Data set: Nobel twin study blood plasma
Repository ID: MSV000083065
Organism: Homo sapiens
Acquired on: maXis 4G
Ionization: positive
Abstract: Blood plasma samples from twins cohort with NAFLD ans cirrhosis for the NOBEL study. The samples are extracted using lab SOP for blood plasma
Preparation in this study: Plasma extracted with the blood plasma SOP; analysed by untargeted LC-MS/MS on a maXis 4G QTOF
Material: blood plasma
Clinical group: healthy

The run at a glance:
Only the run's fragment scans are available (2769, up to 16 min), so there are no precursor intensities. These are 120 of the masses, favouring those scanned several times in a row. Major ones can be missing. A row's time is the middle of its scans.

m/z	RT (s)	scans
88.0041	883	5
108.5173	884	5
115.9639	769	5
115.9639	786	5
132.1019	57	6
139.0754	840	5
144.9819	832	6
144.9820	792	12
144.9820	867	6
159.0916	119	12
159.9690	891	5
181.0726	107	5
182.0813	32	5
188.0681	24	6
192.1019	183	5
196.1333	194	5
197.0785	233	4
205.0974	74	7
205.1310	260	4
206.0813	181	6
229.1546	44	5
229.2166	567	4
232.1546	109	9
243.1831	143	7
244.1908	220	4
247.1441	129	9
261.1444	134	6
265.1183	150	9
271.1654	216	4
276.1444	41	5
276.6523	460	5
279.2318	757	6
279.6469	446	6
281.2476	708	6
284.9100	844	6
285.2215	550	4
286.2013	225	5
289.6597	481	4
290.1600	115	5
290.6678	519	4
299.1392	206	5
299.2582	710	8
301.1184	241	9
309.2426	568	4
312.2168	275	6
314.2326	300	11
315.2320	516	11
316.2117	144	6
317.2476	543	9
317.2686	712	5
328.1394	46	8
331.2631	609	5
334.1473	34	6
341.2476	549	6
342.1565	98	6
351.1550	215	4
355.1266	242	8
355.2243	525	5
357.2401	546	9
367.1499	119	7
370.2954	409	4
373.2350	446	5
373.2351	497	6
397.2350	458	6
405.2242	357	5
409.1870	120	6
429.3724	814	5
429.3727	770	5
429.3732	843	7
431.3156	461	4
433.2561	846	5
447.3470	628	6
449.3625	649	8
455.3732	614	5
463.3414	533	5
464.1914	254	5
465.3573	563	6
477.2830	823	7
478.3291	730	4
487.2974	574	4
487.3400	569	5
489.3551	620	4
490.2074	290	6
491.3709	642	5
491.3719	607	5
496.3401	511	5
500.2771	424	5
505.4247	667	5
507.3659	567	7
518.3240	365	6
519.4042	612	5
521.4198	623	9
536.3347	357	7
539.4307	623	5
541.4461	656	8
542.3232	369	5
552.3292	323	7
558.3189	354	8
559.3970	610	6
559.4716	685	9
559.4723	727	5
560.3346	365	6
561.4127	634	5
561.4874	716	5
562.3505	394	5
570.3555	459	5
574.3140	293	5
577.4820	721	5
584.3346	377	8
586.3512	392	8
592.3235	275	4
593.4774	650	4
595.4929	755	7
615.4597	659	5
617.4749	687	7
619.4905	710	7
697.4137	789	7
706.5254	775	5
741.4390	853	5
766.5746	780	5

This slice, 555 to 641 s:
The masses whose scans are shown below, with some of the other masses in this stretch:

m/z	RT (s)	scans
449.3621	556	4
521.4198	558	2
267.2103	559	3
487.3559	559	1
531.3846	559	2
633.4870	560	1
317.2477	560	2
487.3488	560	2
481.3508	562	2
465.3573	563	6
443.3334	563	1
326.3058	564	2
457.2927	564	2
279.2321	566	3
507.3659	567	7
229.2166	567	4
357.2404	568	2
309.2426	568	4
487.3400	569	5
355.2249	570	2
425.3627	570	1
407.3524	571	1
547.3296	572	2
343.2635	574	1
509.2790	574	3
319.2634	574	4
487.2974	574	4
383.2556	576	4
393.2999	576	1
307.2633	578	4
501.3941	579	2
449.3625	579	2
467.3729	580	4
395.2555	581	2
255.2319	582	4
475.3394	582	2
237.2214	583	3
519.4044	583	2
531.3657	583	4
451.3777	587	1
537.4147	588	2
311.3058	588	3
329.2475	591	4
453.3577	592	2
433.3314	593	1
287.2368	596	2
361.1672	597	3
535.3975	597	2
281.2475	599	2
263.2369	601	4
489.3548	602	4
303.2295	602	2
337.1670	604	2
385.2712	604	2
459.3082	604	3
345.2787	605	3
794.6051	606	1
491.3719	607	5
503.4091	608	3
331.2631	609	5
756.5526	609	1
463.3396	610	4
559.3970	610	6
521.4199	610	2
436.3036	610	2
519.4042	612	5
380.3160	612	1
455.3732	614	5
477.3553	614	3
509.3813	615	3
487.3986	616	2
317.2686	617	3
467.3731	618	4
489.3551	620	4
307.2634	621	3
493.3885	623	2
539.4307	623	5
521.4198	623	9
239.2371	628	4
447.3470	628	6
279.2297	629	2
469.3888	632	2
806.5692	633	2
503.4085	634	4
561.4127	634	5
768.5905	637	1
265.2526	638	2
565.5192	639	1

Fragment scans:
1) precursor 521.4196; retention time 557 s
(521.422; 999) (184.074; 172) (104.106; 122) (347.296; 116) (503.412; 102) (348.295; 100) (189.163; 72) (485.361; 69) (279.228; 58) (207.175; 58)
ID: Small ions: 104.106 C5H14NO+.

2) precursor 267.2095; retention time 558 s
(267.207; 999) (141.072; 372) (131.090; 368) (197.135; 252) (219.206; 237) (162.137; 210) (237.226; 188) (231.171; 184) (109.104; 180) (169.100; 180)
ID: Neutral losses: CH4S to 219.206.

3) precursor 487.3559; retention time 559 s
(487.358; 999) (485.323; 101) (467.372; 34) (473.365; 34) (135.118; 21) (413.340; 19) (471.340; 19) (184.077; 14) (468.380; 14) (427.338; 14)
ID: Unknown.

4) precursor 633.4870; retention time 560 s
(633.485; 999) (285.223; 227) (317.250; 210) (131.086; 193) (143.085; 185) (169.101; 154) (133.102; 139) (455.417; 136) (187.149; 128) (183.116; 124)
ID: The ion at 317.250 would be the monomer if this is a proton-bound dimer. Small ions: 169.101 C13H13+, 143.085 C11H11+.

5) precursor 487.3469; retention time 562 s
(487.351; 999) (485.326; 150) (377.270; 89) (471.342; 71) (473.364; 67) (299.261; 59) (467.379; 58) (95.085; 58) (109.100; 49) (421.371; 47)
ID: Small ions: 95.085 C7H11+.

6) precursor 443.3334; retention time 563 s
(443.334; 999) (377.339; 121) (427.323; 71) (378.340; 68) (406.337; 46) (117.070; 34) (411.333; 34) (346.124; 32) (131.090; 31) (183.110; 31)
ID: No confident match or formula.

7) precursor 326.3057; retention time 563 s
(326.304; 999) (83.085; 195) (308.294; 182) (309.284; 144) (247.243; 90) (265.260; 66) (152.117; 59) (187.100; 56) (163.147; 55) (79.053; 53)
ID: Likely formula C20H39NO2 ([M+H]+, ion C20H40NO2+).

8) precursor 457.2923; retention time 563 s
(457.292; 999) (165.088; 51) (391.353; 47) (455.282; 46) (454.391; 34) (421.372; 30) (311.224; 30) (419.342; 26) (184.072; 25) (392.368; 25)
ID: Not annotated.

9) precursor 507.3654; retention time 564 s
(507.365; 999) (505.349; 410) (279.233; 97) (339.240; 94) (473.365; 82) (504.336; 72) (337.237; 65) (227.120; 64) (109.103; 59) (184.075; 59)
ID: Ion formula probably C28H52NaO6+. A better scan would help confirm this.

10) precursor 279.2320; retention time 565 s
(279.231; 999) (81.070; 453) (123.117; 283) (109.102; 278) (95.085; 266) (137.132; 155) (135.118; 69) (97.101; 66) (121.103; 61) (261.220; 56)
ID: Probably FA 18:3, C18H30O2, as [M+H]+.
Annotated peaks:
279.231: C18H31O2+ (precursor)
261.220: C18H29O+ (H2O lost)
137.132: C10H17+ (C8H14O2 lost)
135.118: C10H15+ (C8H16O2 lost)
123.117: C9H15+ (C9H16O2 lost)
109.102: C8H13+ (C10H18O2 lost)
97.101: C7H13+ (C11H18O2 lost)
95.085: C7H11+ (C11H20O2 lost)
81.070: C6H9+ (C12H22O2 lost)

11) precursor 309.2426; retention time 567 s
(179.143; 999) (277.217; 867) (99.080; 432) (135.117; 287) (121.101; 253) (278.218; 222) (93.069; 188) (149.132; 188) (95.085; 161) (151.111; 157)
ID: A weak lead: FA 18:3;O methyl ester, C19H32O3, [M+H]+.
Annotated peaks:
179.143: C12H19O+ (C7H14O2 lost)
151.111: C10H15O+ (C9H18O2 lost)
149.132: C11H17+ (C8H16O3 lost)
135.117: C10H15+ (C9H18O3 lost)
121.101: C9H13+ (C10H20O3 lost)
99.080: C6H11O+
95.085: C7H11+
93.069: C7H9+

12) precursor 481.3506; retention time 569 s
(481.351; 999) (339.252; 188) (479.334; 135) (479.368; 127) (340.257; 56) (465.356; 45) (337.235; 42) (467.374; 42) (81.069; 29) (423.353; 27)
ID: Likely formula C26H50O6 ([M+Na]+, ion C26H50NaO6+).

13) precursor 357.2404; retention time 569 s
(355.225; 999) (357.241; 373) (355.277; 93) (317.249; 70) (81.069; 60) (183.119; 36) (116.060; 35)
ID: Ion formula probably C21H34NaO3+. A better scan would help confirm this.

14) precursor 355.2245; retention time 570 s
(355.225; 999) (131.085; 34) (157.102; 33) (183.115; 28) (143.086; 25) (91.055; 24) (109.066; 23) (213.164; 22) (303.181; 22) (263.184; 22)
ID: Ion formula probably C21H32NaO3+.

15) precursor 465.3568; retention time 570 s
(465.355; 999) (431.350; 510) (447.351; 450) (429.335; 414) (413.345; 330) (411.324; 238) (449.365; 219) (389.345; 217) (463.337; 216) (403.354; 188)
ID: Composition C28H49O5+; not identified further.

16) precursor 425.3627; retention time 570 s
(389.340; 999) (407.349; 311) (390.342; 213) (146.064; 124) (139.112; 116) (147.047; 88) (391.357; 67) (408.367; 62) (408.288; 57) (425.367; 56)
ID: Ion formula probably C26H49O4+.
Annotated peaks:
425.367: C26H49O4+ (precursor)
389.340: C26H45O2+ (2 H2O lost)
139.112: C9H15O+

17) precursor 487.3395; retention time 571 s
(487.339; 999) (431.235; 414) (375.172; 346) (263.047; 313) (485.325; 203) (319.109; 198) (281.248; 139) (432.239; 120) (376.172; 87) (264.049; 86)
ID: Ion formula probably C30H47O5+. A better scan would help confirm this.

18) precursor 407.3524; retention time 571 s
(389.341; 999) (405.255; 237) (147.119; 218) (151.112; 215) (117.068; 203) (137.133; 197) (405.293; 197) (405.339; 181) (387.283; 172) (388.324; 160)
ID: Ion formula probably C26H47O3+. Some main peaks are unassigned, so the spectrum may be mixed.

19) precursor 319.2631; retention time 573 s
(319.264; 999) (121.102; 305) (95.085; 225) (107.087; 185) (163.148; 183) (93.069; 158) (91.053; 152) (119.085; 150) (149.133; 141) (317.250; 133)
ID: Composition C21H35O2+; not identified further. A better scan would help confirm this.
Annotated peaks:
319.264: C21H35O2+ (precursor)
163.148: C12H19+ (C9H16O2 lost)
121.102: C9H13+ (C12H22O2 lost)
119.085: C9H11+
95.085: C7H11+
93.069: C7H9+
91.053: C7H7+
Structure candidates for C21H34O2 [M+H]+, most likely first:
13% CC(=O)OC1CCC2C3CCC4CCCCC4(C)C3CCC12C
3% CC(=O)OCC12CCCC1C1CCC3CCCCC3(C)C1CC2
84% not listed

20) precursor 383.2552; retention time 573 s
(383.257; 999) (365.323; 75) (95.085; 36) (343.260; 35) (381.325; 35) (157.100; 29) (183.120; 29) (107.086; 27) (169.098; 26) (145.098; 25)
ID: Ion formula probably C23H36NaO3+.

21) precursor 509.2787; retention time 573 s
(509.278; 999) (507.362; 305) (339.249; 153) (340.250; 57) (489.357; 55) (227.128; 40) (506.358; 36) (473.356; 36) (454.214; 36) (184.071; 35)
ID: Ion formula probably C29H43NaO4P+. Another ion of the same compound would help confirm this.

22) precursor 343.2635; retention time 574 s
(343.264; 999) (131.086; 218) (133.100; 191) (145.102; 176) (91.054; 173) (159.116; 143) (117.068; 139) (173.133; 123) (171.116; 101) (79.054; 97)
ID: A weak lead: FA 22:6 methyl ester, C23H34O2, [M+H]+.
Annotated peaks:
343.264: C23H35O2+ (precursor)
173.133: C13H17+ (C10H18O2 lost)
171.116: C13H15+ (C10H20O2 lost)
159.116: C12H15+ (C11H20O2 lost)
133.100: C10H13+
131.086: C10H11+
91.054: C7H7+
79.054: C6H7+

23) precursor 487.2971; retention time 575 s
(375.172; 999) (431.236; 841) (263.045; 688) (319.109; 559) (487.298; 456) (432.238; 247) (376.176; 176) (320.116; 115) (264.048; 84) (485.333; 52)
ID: Tentatively CC(C)(C)c1cc2c(c(C(C)(C)C)c1)OP(=O)(O)Oc1c(cc(C(C)(C)C)cc1C(C)(C)C)C2 (C29H43O4P, [M+H]+).

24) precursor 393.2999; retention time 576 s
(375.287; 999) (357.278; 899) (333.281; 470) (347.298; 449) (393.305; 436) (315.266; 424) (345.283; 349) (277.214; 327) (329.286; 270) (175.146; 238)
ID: Composition C24H41O4+; not identified further.

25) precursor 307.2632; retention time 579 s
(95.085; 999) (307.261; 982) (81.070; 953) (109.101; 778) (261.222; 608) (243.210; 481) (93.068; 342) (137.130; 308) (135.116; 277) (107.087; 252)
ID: Probably FA 18:3 ethyl ester, C20H34O2, as [M+H]+.
Annotated peaks:
307.261: C20H35O2+ (precursor)
243.210: C18H27+
135.116: C10H15+ (C10H20O2 lost)
109.101: C8H13+ (C12H22O2 lost)
95.085: C7H11+
81.070: C6H9+

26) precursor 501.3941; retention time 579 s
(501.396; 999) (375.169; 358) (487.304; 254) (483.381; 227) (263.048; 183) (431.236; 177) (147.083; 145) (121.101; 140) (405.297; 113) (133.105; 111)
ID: Ion formula probably C32H53O4+.

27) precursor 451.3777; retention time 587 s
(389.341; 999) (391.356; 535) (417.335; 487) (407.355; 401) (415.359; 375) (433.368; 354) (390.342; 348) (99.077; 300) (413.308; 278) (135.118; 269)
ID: Composition C28H51O4+; not identified further.
Annotated peaks:
433.368: C28H49O3+ (H2O lost)
417.335: C27H45O3+
391.356: C26H47O2+ (C2H4O2 lost)
389.341: C26H45O2+ (C2H6O2 lost)
135.118: C10H15+

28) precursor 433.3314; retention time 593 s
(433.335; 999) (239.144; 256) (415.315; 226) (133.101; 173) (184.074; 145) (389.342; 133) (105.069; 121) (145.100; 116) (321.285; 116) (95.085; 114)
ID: Neutral losses: CO2 to 389.342. Small ions: 133.101 C10H13+, 105.069 C8H9+, 95.085 C7H11+.

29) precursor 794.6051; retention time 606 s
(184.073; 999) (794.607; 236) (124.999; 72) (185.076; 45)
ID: Lipid: PC O-38:5 (C46H84NO7P, [M+H]+).
Annotated peaks:
794.607: C46H85NO7P+ (precursor)
184.073: C5H15NO4P+
124.999: C2H6O4P+

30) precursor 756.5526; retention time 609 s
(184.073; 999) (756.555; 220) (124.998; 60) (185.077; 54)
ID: Likely formula C42H78NO8P ([M+H]+, ion C42H79NO8P+). Likely class: Glycerophospholipids.
Annotated peaks:
756.555: C42H79NO8P+ (precursor)
184.073: C5H15NO4P+

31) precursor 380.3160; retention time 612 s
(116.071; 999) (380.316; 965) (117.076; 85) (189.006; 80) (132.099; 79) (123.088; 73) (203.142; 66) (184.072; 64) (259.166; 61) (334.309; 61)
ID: Likely formula C23H41NO3 ([M+H]+, ion C23H42NO3+). Likely class: Carboxylic acids and derivatives.
Annotated peaks:
380.316: C23H42NO3+ (precursor)
334.309: C22H40NO+ (CH2O2 lost)
203.142: C14H19O+
116.071: C5H10NO2+

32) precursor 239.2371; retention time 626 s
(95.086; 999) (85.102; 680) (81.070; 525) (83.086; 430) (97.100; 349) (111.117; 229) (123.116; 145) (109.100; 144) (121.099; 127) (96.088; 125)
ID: Composition C16H31O+; not identified further. Likely class: Fatty Acyls.
Annotated peaks:
123.116: C9H15+ (C7H16O lost)
111.117: C8H15+ (C8H16O lost)
109.100: C8H13+ (C8H18O lost)
95.086: C7H11+ (C9H20O lost)
85.102: C6H13+ (C10H18O lost)
83.086: C6H11+ (C10H20O lost)
81.070: C6H9+ (C10H22O lost)

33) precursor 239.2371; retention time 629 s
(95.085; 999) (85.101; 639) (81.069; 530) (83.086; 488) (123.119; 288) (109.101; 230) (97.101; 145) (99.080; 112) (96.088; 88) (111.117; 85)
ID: Composition C16H31O+; not identified further. Likely class: Fatty Acyls.
Annotated peaks:
111.117: C8H15+ (C8H16O lost)
109.101: C8H13+ (C8H18O lost)
99.080: C6H11O+ (C10H20 lost)
97.101: C7H13+ (C9H18O lost)
95.085: C7H11+ (C9H20O lost)
85.101: C6H13+ (C10H18O lost)
83.086: C6H11+ (C10H20O lost)
81.069: C6H9+ (C10H22O lost)

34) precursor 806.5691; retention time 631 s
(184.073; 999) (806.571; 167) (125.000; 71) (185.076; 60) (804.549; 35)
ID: Likely formula C46H80NO8P ([M+H]+, ion C46H81NO8P+). Likely class: Glycerophospholipids.
Annotated peaks:
806.571: C46H81NO8P+ (precursor)
184.073: C5H15NO4P+
125.000: C2H6O4P+

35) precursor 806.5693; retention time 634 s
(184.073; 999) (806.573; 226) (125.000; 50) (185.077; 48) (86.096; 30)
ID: [M+H]+ of PC 38:6, C46H80NO8P (rule-based lipid annotation). Sum composition; the individual chains are not resolved.
Annotated peaks:
806.573: C46H81NO8P+ (precursor)
184.073: C5H15NO4P+
125.000: C2H6O4P+

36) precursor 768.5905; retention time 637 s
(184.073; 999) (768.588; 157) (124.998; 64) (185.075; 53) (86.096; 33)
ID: ether phosphatidylcholine; PC O-36:4; C44H82NO7P; [M+H]+. Only the total of carbons and double bonds is known.
Annotated peaks:
768.588: C44H83NO7P+ (precursor)
184.073: C5H15NO4P+

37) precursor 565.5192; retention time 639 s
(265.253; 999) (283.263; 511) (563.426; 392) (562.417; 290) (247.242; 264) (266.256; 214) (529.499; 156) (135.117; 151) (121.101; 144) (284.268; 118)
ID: Composition C36H69O4+; not identified further. Likely class: Fatty Acyls.
Annotated peaks:
529.499: C36H65O2+ (2 H2O lost)
283.263: C18H35O2+
265.253: C18H33O+
247.242: C18H31+
135.117: C10H15+
121.101: C9H13+

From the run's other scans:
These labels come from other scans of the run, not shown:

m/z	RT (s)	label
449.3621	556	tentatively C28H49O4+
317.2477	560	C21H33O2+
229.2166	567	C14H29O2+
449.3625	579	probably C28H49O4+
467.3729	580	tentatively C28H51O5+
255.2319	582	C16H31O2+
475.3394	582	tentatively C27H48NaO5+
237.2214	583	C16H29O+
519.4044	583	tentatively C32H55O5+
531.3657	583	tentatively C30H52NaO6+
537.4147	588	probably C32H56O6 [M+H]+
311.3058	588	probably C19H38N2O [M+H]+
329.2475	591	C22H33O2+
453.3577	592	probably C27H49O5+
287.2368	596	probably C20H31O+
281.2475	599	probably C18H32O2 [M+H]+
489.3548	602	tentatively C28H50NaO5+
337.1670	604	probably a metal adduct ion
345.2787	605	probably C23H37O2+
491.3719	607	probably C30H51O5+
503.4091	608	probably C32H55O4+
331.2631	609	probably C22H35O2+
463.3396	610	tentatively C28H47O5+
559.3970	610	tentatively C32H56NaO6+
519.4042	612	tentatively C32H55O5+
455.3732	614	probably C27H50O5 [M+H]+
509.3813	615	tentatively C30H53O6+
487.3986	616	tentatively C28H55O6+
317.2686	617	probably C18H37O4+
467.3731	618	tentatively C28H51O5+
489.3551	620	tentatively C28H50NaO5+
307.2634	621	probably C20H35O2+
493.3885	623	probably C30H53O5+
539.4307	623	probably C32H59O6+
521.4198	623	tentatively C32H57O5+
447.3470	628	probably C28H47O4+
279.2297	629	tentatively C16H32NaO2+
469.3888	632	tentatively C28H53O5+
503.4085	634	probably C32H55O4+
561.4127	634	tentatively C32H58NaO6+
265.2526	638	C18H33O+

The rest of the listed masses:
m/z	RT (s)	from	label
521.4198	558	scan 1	unknown
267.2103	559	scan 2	unknown
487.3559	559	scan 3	unknown
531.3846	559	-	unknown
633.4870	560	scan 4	unknown
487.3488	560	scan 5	unknown
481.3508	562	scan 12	probably C26H50O6 [M+Na]+
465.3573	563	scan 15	probably C28H49O5+
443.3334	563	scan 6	unknown
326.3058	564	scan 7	probably C20H39NO2 [M+H]+
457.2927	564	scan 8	unknown
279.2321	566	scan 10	likely FA 18:3, C18H30O2 [M+H]+
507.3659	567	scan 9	tentatively C28H52NaO6+
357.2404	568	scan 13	tentatively C21H34NaO3+
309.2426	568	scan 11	tentatively FA 18:3;O methyl ester, C19H32O3 [M+H]+
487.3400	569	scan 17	tentatively C30H47O5+
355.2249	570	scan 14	tentatively C21H32NaO3+
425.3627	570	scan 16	tentatively C26H49O4+
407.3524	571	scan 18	tentatively C26H47O3+ (the spectrum may be mixed)
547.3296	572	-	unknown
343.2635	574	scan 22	tentatively FA 22:6 methyl ester, C23H34O2 [M+H]+
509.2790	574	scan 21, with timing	probably [M+Na]+ of the molecule that gives 487.2974 (C29H43O4P), usually a lab contaminant
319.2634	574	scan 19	probably C21H35O2+
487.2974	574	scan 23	tentatively CC(C)(C)c1cc2c(c(C(C)(C)C)c1)OP(=O)(O)Oc1c(cc(C(C)(C)C)cc1C(C)(C)C)C2, C29H43O4P [M+H]+, usually a lab contaminant
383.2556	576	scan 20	tentatively C23H36NaO3+
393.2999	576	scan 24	probably C24H41O4+
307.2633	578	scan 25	likely FA 18:3 ethyl ester, C20H34O2 [M+H]+
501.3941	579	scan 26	tentatively C32H53O4+
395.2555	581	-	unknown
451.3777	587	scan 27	C28H51O4+
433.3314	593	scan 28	unknown
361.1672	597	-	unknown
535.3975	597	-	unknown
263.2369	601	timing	probably [M+H-H2O]+ of the molecule that gives 281.2475 (C18H32O2)
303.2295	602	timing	probably [M+Na]+ of the molecule that gives 281.2475 (C18H32O2)
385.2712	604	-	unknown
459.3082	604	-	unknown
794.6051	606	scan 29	PC O-38:5, C46H84NO7P [M+H]+
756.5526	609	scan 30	probably C42H78NO8P [M+H]+
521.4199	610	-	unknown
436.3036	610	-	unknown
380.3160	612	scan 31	probably C23H41NO3 [M+H]+
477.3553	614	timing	probably [M+Na]+ of the molecule that gives 455.3732 (C27H50O5)
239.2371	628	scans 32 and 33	C16H31O+
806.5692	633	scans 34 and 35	PC 38:6, C46H80NO8P [M+H]+
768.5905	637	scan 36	PC O-36:4, C44H82NO7P [M+H]+
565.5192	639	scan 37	C36H69O4+

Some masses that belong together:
- At 574 s, 2 masses probably come from one molecule, tentatively CC(C)(C)c1cc2c(c(C(C)(C)C)c1)OP(=O)(O)Oc1c(cc(C(C)(C)C)cc1C(C)(C)C)C2 (C29H43O4P), usually a lab contaminant: 487.2974 [M+H]+ and 509.2790 [M+Na]+.
- At 599 s, 3 masses probably come from one molecule, C18H32O2: 281.2475 [M+H]+, 303.2295 [M+Na]+ and 263.2369 [M+H-H2O]+.
- At 614 s, 2 masses probably come from one molecule, C27H50O5: 455.3732 [M+H]+ and 477.3553 [M+Na]+.